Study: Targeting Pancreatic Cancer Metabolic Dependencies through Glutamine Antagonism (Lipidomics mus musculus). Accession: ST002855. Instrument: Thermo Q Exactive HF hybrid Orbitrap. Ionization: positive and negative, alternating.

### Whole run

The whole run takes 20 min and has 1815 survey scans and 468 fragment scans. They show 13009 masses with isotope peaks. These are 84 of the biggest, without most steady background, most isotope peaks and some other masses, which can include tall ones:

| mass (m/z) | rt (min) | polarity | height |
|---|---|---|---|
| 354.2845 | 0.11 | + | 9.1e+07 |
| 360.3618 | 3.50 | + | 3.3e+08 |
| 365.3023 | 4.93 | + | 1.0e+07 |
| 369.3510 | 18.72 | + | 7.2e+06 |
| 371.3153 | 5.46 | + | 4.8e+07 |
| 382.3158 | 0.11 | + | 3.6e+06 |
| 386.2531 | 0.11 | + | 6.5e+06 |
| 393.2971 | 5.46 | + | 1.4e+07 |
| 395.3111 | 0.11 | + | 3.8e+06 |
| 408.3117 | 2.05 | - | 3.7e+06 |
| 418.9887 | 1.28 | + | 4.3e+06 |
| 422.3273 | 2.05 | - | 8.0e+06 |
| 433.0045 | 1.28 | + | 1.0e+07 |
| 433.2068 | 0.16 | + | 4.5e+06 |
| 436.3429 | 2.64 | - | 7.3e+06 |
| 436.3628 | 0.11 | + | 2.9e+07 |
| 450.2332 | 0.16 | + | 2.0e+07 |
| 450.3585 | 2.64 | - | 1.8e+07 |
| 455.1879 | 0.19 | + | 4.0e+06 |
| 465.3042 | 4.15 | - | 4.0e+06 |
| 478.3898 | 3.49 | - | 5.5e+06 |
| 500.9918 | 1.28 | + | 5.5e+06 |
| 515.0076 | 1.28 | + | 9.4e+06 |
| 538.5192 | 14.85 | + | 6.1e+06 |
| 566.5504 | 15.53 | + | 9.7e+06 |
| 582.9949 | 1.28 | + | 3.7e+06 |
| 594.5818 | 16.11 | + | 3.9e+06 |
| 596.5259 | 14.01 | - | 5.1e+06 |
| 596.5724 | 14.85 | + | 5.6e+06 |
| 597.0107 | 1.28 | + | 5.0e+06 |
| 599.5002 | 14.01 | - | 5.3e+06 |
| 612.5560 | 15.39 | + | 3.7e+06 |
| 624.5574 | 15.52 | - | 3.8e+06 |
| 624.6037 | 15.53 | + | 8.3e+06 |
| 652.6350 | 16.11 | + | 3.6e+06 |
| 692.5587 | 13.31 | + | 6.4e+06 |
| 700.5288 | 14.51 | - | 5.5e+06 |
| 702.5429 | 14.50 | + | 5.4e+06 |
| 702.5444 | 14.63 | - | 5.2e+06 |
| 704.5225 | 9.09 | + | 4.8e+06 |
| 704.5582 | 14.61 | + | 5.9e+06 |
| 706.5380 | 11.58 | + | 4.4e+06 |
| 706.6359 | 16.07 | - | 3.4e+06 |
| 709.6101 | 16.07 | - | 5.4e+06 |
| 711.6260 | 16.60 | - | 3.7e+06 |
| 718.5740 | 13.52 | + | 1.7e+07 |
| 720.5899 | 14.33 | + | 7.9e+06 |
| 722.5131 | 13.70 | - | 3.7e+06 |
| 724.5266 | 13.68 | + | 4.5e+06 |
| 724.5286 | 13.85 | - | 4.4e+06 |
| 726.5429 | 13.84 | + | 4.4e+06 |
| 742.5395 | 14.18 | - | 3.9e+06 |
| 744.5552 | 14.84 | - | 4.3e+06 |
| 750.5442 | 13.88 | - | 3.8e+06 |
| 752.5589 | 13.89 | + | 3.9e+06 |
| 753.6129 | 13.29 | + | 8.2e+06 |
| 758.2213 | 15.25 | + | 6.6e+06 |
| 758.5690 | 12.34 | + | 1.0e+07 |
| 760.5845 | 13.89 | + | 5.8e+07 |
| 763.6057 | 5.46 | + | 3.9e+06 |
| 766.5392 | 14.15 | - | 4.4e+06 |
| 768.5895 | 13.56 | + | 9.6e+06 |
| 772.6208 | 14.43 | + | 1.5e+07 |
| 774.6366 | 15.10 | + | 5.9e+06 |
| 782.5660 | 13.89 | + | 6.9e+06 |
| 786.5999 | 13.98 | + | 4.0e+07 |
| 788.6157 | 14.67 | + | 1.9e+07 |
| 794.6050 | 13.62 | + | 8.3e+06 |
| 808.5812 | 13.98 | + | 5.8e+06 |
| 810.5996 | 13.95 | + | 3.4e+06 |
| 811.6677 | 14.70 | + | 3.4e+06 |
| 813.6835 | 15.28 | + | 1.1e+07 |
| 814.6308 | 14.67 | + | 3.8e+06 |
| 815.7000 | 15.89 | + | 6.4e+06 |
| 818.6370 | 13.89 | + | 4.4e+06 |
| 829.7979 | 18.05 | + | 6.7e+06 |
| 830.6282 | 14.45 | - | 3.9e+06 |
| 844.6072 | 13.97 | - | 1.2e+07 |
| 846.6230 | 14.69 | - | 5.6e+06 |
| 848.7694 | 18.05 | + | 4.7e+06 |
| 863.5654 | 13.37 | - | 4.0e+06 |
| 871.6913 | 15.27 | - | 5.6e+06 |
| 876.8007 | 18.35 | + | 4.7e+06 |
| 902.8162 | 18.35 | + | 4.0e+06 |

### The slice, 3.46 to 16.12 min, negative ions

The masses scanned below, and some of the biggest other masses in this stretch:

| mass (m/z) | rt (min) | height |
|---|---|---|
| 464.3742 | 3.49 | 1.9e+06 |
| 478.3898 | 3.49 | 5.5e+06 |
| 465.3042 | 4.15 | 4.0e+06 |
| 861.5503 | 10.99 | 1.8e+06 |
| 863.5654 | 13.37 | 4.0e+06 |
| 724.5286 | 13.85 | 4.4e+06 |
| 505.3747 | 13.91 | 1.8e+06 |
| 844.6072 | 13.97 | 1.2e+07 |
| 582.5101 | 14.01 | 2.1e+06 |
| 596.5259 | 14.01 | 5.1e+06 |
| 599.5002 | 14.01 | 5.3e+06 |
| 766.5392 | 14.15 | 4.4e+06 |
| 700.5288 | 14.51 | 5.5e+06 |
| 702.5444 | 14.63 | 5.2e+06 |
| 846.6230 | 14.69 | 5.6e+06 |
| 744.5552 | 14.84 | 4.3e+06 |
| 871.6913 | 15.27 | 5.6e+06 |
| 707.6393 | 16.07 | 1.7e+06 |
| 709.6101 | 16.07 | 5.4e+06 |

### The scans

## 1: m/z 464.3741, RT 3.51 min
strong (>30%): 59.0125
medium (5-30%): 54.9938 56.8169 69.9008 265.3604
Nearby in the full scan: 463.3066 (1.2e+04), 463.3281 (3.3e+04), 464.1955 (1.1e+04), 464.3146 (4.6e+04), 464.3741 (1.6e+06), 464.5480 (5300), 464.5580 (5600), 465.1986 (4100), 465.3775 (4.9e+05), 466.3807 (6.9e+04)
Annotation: Best ion formula, uncertain: C28H50NO4-.

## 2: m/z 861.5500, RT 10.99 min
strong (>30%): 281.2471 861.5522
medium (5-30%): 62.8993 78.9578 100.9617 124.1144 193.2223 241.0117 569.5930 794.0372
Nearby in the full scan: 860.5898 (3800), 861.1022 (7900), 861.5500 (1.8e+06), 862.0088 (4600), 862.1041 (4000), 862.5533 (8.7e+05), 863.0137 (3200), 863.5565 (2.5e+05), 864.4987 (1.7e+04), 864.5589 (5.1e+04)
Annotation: Best ion formula, uncertain: C45H82O13P-. This spectrum alone may not be enough to confirm it.

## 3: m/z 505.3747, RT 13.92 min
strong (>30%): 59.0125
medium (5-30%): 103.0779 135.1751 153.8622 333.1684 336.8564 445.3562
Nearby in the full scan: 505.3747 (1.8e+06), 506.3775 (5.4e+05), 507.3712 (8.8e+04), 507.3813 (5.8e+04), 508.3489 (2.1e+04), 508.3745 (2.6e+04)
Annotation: Best ion formula, uncertain: C27H53O8-.

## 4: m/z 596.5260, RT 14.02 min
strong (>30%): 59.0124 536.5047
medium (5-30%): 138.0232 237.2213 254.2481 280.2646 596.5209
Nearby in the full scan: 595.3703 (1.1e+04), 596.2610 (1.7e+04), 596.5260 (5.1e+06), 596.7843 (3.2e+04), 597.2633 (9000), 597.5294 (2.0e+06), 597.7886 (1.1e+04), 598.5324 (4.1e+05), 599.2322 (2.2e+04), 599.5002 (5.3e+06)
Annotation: Ion formula C36H70NO5-; adduct and structure open.

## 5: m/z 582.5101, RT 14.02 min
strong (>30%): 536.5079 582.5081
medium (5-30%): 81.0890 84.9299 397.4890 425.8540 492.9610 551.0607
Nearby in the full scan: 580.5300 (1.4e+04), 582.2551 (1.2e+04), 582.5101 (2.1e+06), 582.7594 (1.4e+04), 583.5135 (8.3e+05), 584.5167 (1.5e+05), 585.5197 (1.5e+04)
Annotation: Comes out with scan 4, and together they fit one molecule, C34H67NO3, as [M+CH3COO]- there and [M+HCOO]- here. Going by this scan only: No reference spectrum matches. Formula candidates: C35H68NO5-, score 0.68. Neutral losses: CH2O2 to 536.5079.

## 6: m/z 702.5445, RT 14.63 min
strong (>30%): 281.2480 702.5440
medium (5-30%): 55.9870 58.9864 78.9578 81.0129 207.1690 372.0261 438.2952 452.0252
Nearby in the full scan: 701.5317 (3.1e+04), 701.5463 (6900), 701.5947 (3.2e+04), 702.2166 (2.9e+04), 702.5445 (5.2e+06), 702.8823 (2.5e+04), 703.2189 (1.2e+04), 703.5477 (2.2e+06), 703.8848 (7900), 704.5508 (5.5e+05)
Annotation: Best ion formula, uncertain: C39H77NO7P-.

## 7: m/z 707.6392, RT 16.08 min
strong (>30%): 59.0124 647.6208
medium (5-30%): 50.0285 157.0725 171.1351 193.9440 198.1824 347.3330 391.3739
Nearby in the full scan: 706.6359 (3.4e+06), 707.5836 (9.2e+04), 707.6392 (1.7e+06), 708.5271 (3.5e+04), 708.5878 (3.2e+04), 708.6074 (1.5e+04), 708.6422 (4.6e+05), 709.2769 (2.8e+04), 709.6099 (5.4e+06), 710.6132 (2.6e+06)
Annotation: Best ion formula, uncertain: C44H84NO5-. What was isolated is the M+1 isotope of that ion.

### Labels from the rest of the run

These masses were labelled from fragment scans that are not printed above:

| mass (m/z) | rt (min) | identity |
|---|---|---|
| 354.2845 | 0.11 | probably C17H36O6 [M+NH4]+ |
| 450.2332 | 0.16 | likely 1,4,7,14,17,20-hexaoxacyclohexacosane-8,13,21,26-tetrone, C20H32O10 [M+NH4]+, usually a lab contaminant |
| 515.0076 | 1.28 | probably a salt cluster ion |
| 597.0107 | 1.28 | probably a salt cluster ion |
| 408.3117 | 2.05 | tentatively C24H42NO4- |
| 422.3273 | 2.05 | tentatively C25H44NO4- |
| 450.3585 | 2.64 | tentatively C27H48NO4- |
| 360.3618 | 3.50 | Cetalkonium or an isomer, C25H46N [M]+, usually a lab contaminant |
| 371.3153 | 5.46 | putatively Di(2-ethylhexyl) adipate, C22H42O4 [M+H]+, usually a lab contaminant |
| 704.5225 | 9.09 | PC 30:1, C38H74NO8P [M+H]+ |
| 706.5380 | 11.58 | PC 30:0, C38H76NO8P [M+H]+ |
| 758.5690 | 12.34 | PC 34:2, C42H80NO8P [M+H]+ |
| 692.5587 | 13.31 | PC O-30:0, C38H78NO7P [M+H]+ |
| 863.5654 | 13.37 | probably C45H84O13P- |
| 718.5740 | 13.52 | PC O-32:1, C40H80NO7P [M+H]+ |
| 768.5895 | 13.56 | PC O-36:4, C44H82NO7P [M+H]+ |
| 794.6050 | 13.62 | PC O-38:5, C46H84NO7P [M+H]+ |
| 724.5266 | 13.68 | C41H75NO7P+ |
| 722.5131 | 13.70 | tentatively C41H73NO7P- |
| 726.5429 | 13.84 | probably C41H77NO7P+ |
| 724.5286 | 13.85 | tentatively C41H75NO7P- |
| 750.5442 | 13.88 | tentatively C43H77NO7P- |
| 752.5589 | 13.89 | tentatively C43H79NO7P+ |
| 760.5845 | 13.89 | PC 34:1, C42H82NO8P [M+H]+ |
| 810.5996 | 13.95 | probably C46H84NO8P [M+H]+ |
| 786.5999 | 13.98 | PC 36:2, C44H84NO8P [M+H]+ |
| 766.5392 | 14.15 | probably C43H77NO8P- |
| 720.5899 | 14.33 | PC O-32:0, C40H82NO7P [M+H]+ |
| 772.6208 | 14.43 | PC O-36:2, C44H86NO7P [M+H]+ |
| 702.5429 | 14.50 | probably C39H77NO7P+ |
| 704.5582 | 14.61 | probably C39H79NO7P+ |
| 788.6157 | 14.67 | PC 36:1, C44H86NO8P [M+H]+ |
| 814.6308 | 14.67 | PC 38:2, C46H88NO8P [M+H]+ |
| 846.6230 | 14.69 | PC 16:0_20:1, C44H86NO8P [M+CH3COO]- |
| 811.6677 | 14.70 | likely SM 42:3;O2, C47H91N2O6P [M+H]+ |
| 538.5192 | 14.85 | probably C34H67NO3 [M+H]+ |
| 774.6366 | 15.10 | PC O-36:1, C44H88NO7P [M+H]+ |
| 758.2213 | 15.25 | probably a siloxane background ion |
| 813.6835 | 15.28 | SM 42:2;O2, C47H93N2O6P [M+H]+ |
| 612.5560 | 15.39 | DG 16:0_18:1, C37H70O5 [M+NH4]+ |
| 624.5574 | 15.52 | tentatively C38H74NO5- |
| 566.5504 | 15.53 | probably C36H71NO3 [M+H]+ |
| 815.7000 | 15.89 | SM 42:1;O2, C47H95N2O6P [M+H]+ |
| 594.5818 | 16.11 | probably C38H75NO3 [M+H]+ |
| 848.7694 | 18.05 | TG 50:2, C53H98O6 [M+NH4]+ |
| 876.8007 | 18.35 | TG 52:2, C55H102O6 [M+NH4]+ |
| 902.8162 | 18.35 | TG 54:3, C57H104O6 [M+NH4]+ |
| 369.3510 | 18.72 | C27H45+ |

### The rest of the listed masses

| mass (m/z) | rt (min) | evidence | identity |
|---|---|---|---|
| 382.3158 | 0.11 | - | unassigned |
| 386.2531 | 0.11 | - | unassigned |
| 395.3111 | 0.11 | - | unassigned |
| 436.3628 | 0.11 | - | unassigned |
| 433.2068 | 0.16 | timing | probably [M+H]+ of the molecule that gives 450.2332 (C20H32O10), usually a lab contaminant |
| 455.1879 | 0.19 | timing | probably [M+Na]+ of the molecule that gives 450.2332 (C20H32O10), usually a lab contaminant |
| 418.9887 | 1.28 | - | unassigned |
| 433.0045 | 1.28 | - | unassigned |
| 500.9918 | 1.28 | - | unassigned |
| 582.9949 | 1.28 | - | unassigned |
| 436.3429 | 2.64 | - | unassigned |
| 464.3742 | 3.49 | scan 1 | tentatively C28H50NO4- |
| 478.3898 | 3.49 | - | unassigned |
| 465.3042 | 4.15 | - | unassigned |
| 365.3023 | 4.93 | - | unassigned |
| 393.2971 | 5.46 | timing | probably [M+Na]+ of the molecule that gives 371.3153 (putatively Di(2-ethylhexyl) adipate), usually a lab contaminant |
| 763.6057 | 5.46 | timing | probably [2M+Na]+ of the molecule that gives 371.3153 (putatively Di(2-ethylhexyl) adipate), usually a lab contaminant |
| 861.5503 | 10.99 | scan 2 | tentatively C45H82O13P- |
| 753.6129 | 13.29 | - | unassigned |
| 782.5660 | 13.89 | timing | probably [M+Na]+ of the molecule that gives 760.5845 (PC 34:1) |
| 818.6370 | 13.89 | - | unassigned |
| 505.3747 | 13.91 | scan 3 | tentatively C27H53O8- |
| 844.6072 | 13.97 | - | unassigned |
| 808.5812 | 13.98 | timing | probably [M+Na]+ of the molecule that gives 786.5999 (PC 36:2) |
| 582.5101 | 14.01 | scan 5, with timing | probably [M+HCOO]- of the molecule that gives 596.5259 (C34H67NO3) |
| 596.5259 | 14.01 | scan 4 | probably C36H70NO5-, which with 582.5101 and 599.5002 fits [M+CH3COO]- of C34H67NO3 |
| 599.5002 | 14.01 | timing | probably [M+NO3]- of the molecule that gives 596.5259 (C34H67NO3) |
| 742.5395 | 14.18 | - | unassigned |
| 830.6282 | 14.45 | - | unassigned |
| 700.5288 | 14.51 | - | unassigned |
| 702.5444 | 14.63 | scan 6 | tentatively C39H77NO7P- |
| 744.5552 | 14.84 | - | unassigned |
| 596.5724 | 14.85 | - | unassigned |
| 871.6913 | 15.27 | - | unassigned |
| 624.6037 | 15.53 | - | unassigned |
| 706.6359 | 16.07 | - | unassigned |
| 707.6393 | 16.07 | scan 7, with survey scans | probably an isotope peak of 706.6359 |
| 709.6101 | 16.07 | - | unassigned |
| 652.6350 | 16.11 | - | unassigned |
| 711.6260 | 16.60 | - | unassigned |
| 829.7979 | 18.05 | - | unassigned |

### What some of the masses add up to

- At 0.16 min, 3 masses probably come from one molecule, likely 1,4,7,14,17,20-hexaoxacyclohexacosane-8,13,21,26-tetrone (C20H32O10), usually a lab contaminant: 450.2332 [M+NH4]+, 433.2068 [M+H]+ and 455.1879 [M+Na]+.
- At 5.46 min, 3 masses probably come from one molecule, putatively Di(2-ethylhexyl) adipate (C22H42O4), usually a lab contaminant: 371.3153 [M+H]+, 393.2971 [M+Na]+ and 763.6057 [2M+Na]+.
- At 13.89 min, 2 masses probably come from one molecule, PC 34:1 (C42H82NO8P): 760.5845 [M+H]+ and 782.5660 [M+Na]+.
- At 13.98 min, 2 masses probably come from one molecule, PC 36:2 (C44H84NO8P): 786.5999 [M+H]+ and 808.5812 [M+Na]+.
- At 14.01 min, 3 masses probably come from one molecule, C34H67NO3: 596.5259 [M+CH3COO]-, 582.5101 [M+HCOO]- and 599.5002 [M+NO3]-.